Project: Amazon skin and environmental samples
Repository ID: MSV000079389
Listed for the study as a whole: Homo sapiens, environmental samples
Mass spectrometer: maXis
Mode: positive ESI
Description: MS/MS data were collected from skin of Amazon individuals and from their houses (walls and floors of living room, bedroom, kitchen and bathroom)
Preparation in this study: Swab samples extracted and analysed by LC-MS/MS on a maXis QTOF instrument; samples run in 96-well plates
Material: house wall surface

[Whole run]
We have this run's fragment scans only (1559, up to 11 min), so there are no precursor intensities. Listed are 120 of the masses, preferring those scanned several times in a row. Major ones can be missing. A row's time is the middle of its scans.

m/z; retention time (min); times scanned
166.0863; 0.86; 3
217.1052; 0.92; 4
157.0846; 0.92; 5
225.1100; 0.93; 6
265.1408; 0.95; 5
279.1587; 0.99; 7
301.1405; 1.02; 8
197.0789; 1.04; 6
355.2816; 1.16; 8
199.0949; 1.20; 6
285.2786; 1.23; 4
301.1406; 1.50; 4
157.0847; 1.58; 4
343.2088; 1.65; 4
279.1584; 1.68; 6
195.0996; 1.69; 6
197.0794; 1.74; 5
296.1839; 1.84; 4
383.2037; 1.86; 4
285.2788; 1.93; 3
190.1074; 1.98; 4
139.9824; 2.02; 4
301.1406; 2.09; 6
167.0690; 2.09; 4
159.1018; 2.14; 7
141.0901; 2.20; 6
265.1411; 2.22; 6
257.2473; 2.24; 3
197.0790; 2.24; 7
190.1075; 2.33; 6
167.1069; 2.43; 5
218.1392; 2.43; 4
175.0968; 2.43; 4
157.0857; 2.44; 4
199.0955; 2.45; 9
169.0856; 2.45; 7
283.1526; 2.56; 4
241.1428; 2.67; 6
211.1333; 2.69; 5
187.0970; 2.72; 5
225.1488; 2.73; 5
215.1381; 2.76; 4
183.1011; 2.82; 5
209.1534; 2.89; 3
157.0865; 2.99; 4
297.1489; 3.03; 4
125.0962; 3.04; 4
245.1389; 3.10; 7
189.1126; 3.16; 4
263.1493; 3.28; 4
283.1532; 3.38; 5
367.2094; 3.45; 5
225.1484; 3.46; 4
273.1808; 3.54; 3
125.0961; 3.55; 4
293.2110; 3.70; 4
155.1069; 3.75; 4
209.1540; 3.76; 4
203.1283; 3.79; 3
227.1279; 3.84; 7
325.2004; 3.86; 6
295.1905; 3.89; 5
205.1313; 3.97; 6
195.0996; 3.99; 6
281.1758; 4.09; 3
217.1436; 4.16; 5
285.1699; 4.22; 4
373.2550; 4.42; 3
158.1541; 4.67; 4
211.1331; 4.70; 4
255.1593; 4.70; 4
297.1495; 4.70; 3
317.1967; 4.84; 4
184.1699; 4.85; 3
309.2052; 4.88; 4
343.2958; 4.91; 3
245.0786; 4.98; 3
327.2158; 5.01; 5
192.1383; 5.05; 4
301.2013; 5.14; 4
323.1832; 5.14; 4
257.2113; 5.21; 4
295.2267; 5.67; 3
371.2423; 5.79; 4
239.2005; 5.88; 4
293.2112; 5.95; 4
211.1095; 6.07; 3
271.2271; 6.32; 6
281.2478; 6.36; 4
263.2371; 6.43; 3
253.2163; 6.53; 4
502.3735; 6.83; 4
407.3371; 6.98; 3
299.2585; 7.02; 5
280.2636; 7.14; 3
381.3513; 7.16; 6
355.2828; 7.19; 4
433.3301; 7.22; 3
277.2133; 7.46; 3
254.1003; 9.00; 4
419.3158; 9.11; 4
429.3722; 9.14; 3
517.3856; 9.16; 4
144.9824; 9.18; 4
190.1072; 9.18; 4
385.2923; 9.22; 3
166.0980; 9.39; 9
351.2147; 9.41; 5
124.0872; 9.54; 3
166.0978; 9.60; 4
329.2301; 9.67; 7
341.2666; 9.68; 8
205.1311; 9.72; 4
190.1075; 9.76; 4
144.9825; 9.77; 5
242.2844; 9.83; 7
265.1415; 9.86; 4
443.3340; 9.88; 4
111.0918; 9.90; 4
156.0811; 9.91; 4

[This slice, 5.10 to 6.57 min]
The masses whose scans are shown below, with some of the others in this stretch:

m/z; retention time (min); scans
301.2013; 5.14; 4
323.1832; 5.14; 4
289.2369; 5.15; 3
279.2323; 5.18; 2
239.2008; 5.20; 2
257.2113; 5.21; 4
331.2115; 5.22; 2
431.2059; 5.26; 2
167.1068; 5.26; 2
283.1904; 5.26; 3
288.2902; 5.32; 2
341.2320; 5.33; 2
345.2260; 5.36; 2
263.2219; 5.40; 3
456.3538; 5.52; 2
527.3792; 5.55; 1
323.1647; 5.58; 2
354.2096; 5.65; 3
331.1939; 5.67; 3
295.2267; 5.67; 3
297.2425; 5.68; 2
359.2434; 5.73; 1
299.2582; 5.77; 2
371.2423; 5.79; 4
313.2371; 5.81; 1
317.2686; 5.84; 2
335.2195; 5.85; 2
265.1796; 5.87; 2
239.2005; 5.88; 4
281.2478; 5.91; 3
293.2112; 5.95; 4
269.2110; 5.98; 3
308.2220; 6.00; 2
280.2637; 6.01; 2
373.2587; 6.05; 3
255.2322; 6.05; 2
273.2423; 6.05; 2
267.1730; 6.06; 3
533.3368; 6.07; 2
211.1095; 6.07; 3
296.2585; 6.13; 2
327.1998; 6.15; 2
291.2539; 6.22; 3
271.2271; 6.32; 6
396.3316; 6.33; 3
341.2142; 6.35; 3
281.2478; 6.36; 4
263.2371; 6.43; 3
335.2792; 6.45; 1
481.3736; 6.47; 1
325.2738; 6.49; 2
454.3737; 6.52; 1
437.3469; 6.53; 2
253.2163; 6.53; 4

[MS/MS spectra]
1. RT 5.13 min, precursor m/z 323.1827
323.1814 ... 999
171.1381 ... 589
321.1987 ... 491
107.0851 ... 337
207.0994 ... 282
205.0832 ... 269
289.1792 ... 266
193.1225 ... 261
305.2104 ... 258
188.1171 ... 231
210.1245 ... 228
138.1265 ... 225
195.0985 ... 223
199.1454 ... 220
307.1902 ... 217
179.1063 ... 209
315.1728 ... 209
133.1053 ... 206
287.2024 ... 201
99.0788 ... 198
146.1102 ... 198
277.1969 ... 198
Ion formula probably C16H28NaO5+. Another ion of the same compound would help confirm this.

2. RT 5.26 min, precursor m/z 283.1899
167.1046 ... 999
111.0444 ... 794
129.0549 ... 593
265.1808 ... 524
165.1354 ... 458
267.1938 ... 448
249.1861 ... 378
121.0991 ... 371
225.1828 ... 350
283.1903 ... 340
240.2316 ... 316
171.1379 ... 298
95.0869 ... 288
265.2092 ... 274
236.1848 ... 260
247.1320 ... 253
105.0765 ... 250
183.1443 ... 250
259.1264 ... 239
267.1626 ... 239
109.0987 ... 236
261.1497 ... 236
Small ions: 129.0549 C6H9O3+, 111.0444 C6H7O2+.

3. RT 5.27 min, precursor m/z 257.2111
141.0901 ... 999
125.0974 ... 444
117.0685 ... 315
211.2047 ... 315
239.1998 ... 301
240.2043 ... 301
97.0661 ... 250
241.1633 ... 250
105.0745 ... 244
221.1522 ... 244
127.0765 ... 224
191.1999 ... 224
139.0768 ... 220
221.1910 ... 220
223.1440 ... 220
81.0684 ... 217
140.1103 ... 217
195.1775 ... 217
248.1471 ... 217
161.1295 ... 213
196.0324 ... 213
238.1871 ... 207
The ion is C15H29O3+. A better scan would help confirm this.

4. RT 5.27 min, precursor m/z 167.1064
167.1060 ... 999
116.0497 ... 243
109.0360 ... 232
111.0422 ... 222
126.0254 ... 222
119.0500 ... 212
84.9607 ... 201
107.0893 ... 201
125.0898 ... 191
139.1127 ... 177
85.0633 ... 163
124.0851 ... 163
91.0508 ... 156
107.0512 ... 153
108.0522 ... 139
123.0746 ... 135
C10H15O2+; most likely C10H14O2 as [M+H]+. No structure assigned.

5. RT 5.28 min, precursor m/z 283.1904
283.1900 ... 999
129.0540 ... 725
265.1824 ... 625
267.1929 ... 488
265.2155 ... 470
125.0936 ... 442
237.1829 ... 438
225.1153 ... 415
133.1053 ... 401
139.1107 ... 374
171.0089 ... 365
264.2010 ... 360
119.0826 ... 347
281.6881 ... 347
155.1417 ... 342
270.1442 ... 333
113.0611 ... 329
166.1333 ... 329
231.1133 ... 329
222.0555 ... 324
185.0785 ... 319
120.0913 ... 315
Ion formula probably C16H27O4+. Another ion of the same compound would help confirm this.

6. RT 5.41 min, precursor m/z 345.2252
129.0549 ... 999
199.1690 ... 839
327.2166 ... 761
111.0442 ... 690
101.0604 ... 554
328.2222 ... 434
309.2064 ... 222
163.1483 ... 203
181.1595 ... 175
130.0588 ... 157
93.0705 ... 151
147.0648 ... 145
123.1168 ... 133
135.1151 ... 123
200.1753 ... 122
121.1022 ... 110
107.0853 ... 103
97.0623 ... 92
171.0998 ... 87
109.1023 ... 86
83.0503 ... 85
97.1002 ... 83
C18H33O6+; most likely C18H32O6 as [M+H]+. No structure assigned. (p = 0.94).
Assigned peaks:
- 93.0705 C7H9+
- 97.1002 C7H13+
- 101.0604 C5H9O2+
- 107.0853 C8H11+
- 111.0442 C6H7O2+
- 121.1022 C9H13+
- 123.1168 C9H15+
- 129.0549 C6H9O3+
- 147.0648 C6H11O4+
- 163.1483 C12H19+
- 181.1595 C12H21O+
- 199.1690 C12H23O2+
- 309.2064 C18H29O4+ (2 H2O lost)
- 327.2166 C18H31O5+ (H2O lost)
Ranked candidates for C18H32O6 [M+H]+:
- 0.12 O=C(O)CCCCCCCCCCCOC(=O)CCCCC(=O)O (in silico)
- 0.88 not listed

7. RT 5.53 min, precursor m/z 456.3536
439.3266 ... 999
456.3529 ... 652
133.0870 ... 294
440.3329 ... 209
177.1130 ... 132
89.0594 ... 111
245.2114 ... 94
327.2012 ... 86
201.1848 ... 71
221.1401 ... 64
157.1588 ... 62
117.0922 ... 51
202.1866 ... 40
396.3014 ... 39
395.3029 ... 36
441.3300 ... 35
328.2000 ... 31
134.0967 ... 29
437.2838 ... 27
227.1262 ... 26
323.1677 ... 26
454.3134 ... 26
C22H50NO8+; most likely C22H46O8 as [M+NH4]+. No structure assigned. (p = 0.97). Class: Organooxygen compounds.
Assigned peaks:
- 89.0594 C4H9O2+
- 133.0870 C6H13O3+
- 157.1588 C10H21O+
- 177.1130 C8H17O4+
- 201.1848 C12H25O2+
- 245.2114 C14H29O3+
- 327.2012 C14H31O8+
- 439.3266 C22H47O8+ (NH3 lost)
- 456.3529 C22H50NO8+ (precursor)
Ranked candidates for C22H46O8 [M+NH4]+:
- 0.27 CCCCCCCCOCCOCCOCCOCCOCCOCCOCCO
- 0.03 CCCCC(CC)COCCOCCOCCOCCOCCOCCOCCO
- 0.70 not listed

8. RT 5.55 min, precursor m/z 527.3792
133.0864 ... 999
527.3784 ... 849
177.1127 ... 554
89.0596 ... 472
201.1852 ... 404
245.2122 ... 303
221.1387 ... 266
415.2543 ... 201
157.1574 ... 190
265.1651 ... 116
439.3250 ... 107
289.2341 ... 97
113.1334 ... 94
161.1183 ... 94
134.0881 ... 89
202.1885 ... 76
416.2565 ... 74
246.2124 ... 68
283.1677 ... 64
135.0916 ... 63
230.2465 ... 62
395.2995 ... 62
C26H55O10+; most likely C26H54O10 as [M+H]+. No structure assigned. (p = 0.97).
Assigned peaks:
- 89.0596 C4H9O2+
- 113.1334 C8H17+
- 133.0864 C6H13O3+
- 161.1183 C8H17O3+
- 177.1127 C8H17O4+
- 201.1852 C12H25O2+
- 221.1387 C10H21O5+
- 245.2122 C14H29O3+
- 265.1651 C12H25O6+
- 283.1677 C19H23O2+
- 395.2995 C20H43O7+
- 415.2543 C18H39O10+
- 439.3250 C22H47O8+ (C4H8O2 lost)
- 527.3784 C26H55O10+ (precursor)
Ranked candidates for C26H54O10 [M+H]+:
- 0.16 CCCCCCCCOCCOCCOCCOCCOCCOCCOCCOCCOCCO
- 0.84 not listed

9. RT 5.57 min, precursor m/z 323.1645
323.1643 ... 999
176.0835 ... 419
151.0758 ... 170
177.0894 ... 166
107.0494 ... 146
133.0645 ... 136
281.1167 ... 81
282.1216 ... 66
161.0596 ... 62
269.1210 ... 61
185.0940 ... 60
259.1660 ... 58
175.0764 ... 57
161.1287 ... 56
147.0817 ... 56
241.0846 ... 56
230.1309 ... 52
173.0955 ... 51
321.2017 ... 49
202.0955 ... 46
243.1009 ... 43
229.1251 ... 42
The ion is C21H23O3+. (p = 0.94).
Assigned peaks:
- 107.0494 C7H7O+
- 133.0645 C9H9O+
- 151.0758 C9H11O2+
- 161.0596 C10H9O2+
- 173.0955 C12H13O+
- 175.0764 C11H11O2+
- 176.0835 C11H12O2+•
- 230.1309 C15H18O2+•
- 241.0846 C15H13O3+ (C6H10 lost)
- 243.1009 C15H15O3+ (C6H8 lost)
- 281.1167 C18H17O3+ (C3H6 lost)
- 323.1643 C21H23O3+ (precursor)

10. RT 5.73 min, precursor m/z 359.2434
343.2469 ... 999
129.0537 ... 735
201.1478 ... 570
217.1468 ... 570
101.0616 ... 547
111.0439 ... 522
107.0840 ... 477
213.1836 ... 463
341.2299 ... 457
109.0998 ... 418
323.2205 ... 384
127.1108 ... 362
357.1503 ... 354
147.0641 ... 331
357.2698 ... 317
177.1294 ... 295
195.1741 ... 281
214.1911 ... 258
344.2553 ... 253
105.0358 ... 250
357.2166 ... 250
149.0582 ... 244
Ion formula probably C19H35O6+.

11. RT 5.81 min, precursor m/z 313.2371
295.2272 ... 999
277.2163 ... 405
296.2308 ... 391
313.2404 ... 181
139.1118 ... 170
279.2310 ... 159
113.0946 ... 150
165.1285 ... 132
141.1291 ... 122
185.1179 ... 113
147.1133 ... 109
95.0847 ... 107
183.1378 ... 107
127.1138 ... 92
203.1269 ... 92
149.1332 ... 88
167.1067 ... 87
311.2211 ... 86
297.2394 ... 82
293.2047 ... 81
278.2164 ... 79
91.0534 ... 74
The ion is C18H33O4+. (p = 0.93).
Assigned peaks:
- 91.0534 C7H7+
- 95.0847 C7H11+
- 139.1118 C9H15O+
- 149.1332 C11H17+
- 165.1285 C11H17O+
- 167.1067 C10H15O2+
- 183.1378 C11H19O2+
- 185.1179 C10H17O3+
- 203.1269 C10H19O4+
- 277.2163 C18H29O2+ (2 H2O lost)
- 295.2272 C18H31O3+ (H2O lost)
- 313.2404 C18H33O4+ (precursor)

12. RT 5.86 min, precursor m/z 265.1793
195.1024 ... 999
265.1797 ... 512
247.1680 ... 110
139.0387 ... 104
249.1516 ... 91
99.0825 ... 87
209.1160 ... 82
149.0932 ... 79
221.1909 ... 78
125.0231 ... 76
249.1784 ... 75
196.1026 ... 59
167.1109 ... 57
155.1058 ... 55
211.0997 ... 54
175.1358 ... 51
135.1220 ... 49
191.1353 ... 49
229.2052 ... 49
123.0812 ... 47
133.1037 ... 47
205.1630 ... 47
The ion is C16H25O3+. (p = 0.97).
Assigned peaks:
- 123.0812 C8H11O+
- 125.0231 C6H5O3+
- 139.0387 C7H7O3+
- 155.1058 C9H15O2+
- 195.1024 C11H15O3+ (C5H10 lost)
- 209.1160 C12H17O3+ (C4H8 lost)
- 221.1909 C15H25O+ (CO2 lost)
- 247.1680 C16H23O2+ (H2O lost)
- 265.1797 C16H25O3+ (precursor)

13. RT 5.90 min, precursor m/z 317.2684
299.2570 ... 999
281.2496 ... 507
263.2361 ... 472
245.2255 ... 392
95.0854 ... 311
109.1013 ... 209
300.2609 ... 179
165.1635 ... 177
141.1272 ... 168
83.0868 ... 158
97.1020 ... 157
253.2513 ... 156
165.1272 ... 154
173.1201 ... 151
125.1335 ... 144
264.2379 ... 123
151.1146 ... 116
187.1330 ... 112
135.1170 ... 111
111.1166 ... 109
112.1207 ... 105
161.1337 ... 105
C18H37O4+; most likely C18H36O4 as [M+H]+. No structure assigned. (p = 1.00).
Assigned peaks:
- 95.0854 C7H11+
- 97.1020 C7H13+
- 109.1013 C8H13+
- 111.1166 C8H15+
- 125.1335 C9H17+
- 135.1170 C10H15+
- 141.1272 C9H17O+
- 165.1272 C11H17O+
- 165.1635 C12H21+
- 187.1330 C10H19O3+
- 245.2255 C18H29+
- 253.2513 C17H33O+ (CH2O2 + H2O lost)
- 263.2361 C18H31O+ (3 H2O lost)
- 299.2570 C18H35O3+ (H2O lost)
Ranked candidates for C18H36O4 [M+H]+:
- 0.16 9,10-Dihydroxystearic acid, CCCCCCCCC(O)C(O)CCCCCCCC(=O)O
- 0.06 9,18-dihydroxyoctadecanoic acid, O=C(O)CCCCCCCC(O)CCCCCCCCCO
- 0.04 2,12-dihydroxyoctadecanoic acid, CCCCCCC(O)CCCCCCCCCC(O)C(=O)O
- 0.03 2,10-dihydroxyoctadecanoic acid, CCCCCCCCC(O)CCCCCCCC(O)C(=O)O
- 0.03 10,11-dihydroxy stearic acid, CCCCCCCC(O)C(O)CCCCCCCCC(=O)O
- 0.68 not listed

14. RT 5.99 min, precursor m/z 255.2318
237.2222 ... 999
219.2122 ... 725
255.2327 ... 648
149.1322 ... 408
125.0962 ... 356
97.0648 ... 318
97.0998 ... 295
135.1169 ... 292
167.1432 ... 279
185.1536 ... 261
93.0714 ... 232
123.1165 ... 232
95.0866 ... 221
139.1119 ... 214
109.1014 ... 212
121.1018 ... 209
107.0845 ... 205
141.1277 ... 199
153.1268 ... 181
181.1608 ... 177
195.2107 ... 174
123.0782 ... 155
C16H31O2+; most likely C16H30O2 as [M+H]+. No structure assigned. (p = 0.93).
Assigned peaks:
- 97.0648 C6H9O+
- 107.0845 C8H11+
- 109.1014 C8H13+
- 121.1018 C9H13+
- 123.1165 C9H15+
- 125.0962 C8H13O+
- 135.1169 C10H15+
- 139.1119 C9H15O+
- 141.1277 C9H17O+
- 153.1268 C10H17O+
- 167.1432 C11H19O+ (C5H12O lost)
- 185.1536 C11H21O2+ (C5H10 lost)
- 195.2107 C14H27+ (C2H4O2 lost)
- 237.2222 C16H29O+ (H2O lost)
- 255.2327 C16H31O2+ (precursor)

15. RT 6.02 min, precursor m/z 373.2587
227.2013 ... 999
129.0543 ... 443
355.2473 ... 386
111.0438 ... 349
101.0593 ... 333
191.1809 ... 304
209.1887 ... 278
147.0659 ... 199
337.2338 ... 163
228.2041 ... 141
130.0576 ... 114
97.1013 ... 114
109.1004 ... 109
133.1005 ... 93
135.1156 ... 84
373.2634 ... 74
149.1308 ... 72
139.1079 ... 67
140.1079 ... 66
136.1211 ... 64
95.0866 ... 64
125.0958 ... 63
C20H37O6+; most likely C20H36O6 as [M+H]+. No structure assigned. (p = 0.94). Class: Fatty Acyls.
Assigned peaks:
- 95.0866 C7H11+
- 97.1013 C7H13+
- 101.0593 C5H9O2+
- 109.1004 C8H13+
- 111.0438 C6H7O2+
- 125.0958 C8H13O+
- 129.0543 C6H9O3+
- 133.1005 C10H13+
- 147.0659 C6H11O4+
- 209.1887 C14H25O+
- 227.2013 C14H27O2+
- 355.2473 C20H35O5+ (H2O lost)

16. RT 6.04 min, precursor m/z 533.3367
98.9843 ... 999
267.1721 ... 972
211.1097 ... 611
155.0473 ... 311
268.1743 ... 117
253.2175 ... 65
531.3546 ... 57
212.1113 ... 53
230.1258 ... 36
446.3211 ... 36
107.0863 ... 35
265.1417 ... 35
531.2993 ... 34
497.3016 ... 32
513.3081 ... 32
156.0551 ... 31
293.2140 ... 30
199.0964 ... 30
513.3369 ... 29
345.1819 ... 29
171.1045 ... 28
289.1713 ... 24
The ion is C24H55O8P2+. (p = 0.93).
Assigned peaks:
- 98.9843 H4O4P+
- 155.0473 C4H12O4P+
- 211.1097 C8H20O4P+
- 253.2175 C16H29O2+
- 267.1721 C12H28O4P+

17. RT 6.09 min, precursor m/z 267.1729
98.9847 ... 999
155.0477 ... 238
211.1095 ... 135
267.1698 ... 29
C12H27O4P, seen as [M+H]+; assigned to Tributyl phosphate, CCCCOP(=O)(OCCCC)OCCCC. (p = 0.92). Class: Organic phosphoric acids and derivatives.
Assigned peaks:
- 98.9847 H4O4P+
- 155.0477 C4H12O4P+
- 211.1095 C8H20O4P+ (*OP(=O)(OCCCC)OCCCC)
- 267.1698 C12H28O4P+ (precursor)
Ranked candidates for C12H27O4P [M+H]+:
- 0.92 Tributyl phosphate, CCCCOP(=O)(OCCCC)OCCCC
- 0.08 not listed

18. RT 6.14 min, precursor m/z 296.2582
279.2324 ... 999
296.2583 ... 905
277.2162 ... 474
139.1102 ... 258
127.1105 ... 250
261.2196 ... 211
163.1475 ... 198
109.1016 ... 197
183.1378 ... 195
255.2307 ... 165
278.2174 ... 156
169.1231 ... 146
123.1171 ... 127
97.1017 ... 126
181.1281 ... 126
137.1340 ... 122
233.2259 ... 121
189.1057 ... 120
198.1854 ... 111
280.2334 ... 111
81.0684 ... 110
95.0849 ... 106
The ion is C18H34NO2+. (p = 1.00).
Assigned peaks:
- 95.0849 C7H11+
- 97.1017 C7H13+
- 109.1016 C8H13+
- 123.1171 C9H15+
- 163.1475 C12H19+
- 169.1231 C10H17O2+
- 183.1378 C11H19O2+
- 198.1854 C12H24NO+ (C6H10O lost)
- 233.2259 C17H29+ (CH5NO2 lost)
- 255.2307 C16H31O2+ (C2H3N lost)
- 261.2196 C18H29O+ (H2O + NH3 lost)
- 279.2324 C18H31O2+ (NH3 lost)
- 296.2583 C18H34NO2+ (precursor)

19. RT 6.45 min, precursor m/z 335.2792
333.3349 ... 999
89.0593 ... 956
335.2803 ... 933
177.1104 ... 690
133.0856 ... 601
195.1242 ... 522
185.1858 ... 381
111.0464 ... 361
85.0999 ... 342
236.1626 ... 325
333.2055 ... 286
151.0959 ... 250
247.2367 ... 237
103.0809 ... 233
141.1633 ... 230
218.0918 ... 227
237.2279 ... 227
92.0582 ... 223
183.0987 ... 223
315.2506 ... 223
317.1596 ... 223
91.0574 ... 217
Ion formula probably C18H39O5+. A better scan would help confirm this.

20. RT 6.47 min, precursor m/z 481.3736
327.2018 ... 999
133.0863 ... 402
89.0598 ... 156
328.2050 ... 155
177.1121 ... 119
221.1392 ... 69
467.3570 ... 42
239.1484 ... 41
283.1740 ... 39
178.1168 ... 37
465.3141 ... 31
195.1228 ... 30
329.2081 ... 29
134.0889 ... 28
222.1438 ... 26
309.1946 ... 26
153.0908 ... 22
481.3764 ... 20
Ion formula probably C25H53O8+. (p = 0.67).
Assigned peaks:
- 89.0598 C4H9O2+
- 133.0863 C6H13O3+
- 177.1121 C8H17O4+
- 221.1392 C10H21O5+
- 239.1484 C10H23O6+
- 327.2018 C14H31O8+
- 467.3570 C24H51O8+ (CH2 lost)
- 481.3764 C25H53O8+ (precursor)

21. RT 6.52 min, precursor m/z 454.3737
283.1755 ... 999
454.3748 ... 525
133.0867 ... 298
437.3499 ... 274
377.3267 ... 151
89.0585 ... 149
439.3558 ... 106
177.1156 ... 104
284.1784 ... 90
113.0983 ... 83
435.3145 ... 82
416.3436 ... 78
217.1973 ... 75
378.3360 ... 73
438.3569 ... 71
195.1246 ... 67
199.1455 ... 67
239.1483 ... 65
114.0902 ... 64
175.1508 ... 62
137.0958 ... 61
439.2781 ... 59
Ion formula probably C23H52NO7+. (p = 0.57).
Assigned peaks:
- 133.0867 C6H13O3+
- 137.0958 C9H13O+
- 177.1156 C11H15NO+•
- 239.1483 C10H23O6+
- 283.1755 C12H27O7+
- 377.3267 C21H45O5+ (C2H7NO2 lost)
- 437.3499 C23H49O7+ (NH3 lost)
- 454.3748 C23H52NO7+ (precursor)
Ranked candidates for C23H48O7 [M+NH4]+:
- 0.13 CCCCCCCCCCCOCCOCCOCCOCCOCCOCCO
- 0.07 CCCCCCC(CCCC)OCCOCCOCCOCCOCCOCCO
- 0.80 not listed

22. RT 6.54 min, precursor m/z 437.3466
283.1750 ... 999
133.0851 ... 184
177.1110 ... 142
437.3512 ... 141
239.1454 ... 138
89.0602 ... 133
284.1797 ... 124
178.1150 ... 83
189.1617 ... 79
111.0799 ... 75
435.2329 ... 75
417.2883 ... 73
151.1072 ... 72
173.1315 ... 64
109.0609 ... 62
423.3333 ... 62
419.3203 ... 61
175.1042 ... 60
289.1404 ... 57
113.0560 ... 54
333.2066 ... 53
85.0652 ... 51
Ion formula probably C23H49O7+. A better scan would help confirm this. (p = 0.79).
Assigned peaks:
- 85.0652 C5H9O+
- 89.0602 C4H9O2+
- 111.0799 C7H11O+
- 133.0851 C6H13O3+
- 173.1315 C13H17+
- 177.1110 C8H17O4+
- 283.1750 C12H27O7+
- 423.3333 C22H47O7+ (CH2 lost)
- 437.3512 C23H49O7+ (precursor)
Ranked candidates for C23H48O7 [M+H]+:
- 0.09 CCCCCCCCCCCOCCOCCOCCOCCOCCOCCO
- 0.05 CCCCCCC(CCCC)OCCOCCOCCOCCOCCOCCO
- 0.86 not listed

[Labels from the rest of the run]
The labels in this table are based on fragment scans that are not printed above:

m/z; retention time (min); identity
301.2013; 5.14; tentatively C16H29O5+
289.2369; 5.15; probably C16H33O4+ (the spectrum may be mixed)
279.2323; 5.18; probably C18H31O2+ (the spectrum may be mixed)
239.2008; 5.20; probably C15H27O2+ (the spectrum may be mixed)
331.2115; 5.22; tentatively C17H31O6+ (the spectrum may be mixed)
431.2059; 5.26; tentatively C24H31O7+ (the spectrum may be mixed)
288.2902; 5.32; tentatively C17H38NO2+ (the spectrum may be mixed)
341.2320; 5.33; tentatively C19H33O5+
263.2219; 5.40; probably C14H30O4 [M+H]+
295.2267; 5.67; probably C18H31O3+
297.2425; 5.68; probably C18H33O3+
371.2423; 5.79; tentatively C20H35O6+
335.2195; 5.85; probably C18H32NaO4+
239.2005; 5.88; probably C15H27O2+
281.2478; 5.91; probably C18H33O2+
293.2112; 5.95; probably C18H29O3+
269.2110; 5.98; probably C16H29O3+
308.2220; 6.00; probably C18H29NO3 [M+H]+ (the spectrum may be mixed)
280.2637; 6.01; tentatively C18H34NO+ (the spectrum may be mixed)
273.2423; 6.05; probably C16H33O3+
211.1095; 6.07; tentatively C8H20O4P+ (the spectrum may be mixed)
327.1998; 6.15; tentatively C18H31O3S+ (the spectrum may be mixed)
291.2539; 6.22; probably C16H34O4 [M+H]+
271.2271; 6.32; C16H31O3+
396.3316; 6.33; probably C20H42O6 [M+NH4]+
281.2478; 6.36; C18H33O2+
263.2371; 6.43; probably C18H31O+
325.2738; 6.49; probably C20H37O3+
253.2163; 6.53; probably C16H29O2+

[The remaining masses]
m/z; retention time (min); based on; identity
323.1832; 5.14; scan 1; tentatively C16H28NaO5+
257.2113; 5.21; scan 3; probably C15H29O3+
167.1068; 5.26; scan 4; probably C10H14O2 [M+H]+
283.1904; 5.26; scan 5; tentatively C16H27O4+
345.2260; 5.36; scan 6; probably C18H32O6 [M+H]+
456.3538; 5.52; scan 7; probably C22H46O8 [M+NH4]+
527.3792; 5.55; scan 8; probably C26H54O10 [M+H]+
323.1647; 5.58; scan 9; C21H23O3+
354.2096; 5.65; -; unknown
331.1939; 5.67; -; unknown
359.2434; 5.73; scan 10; tentatively C19H35O6+
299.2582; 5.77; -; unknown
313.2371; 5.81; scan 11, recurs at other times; C18H33O4+ (perhaps background, or a peak's tail)
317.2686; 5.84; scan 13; probably C18H36O4 [M+H]+
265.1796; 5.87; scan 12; C16H25O3+
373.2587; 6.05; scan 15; probably C20H36O6 [M+H]+
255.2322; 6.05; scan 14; probably C16H30O2 [M+H]+
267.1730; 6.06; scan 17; Tributyl phosphate, C12H27O4P [M+H]+, usually a lab contaminant
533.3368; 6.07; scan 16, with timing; probably [2M+H]+ of the molecule that gives 267.1730 (Tributyl phosphate), usually a lab contaminant
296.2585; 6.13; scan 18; C18H34NO2+
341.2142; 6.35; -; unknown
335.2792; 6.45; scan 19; tentatively C18H39O5+
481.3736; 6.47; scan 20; tentatively C25H53O8+
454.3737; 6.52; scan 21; tentatively C23H52NO7+
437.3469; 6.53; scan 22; tentatively C23H49O7+

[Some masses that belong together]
- At 6.06 min, 2 masses probably come from one molecule, Tributyl phosphate (C12H27O4P), usually a lab contaminant: 267.1730 [M+H]+ and 533.3368 [2M+H]+.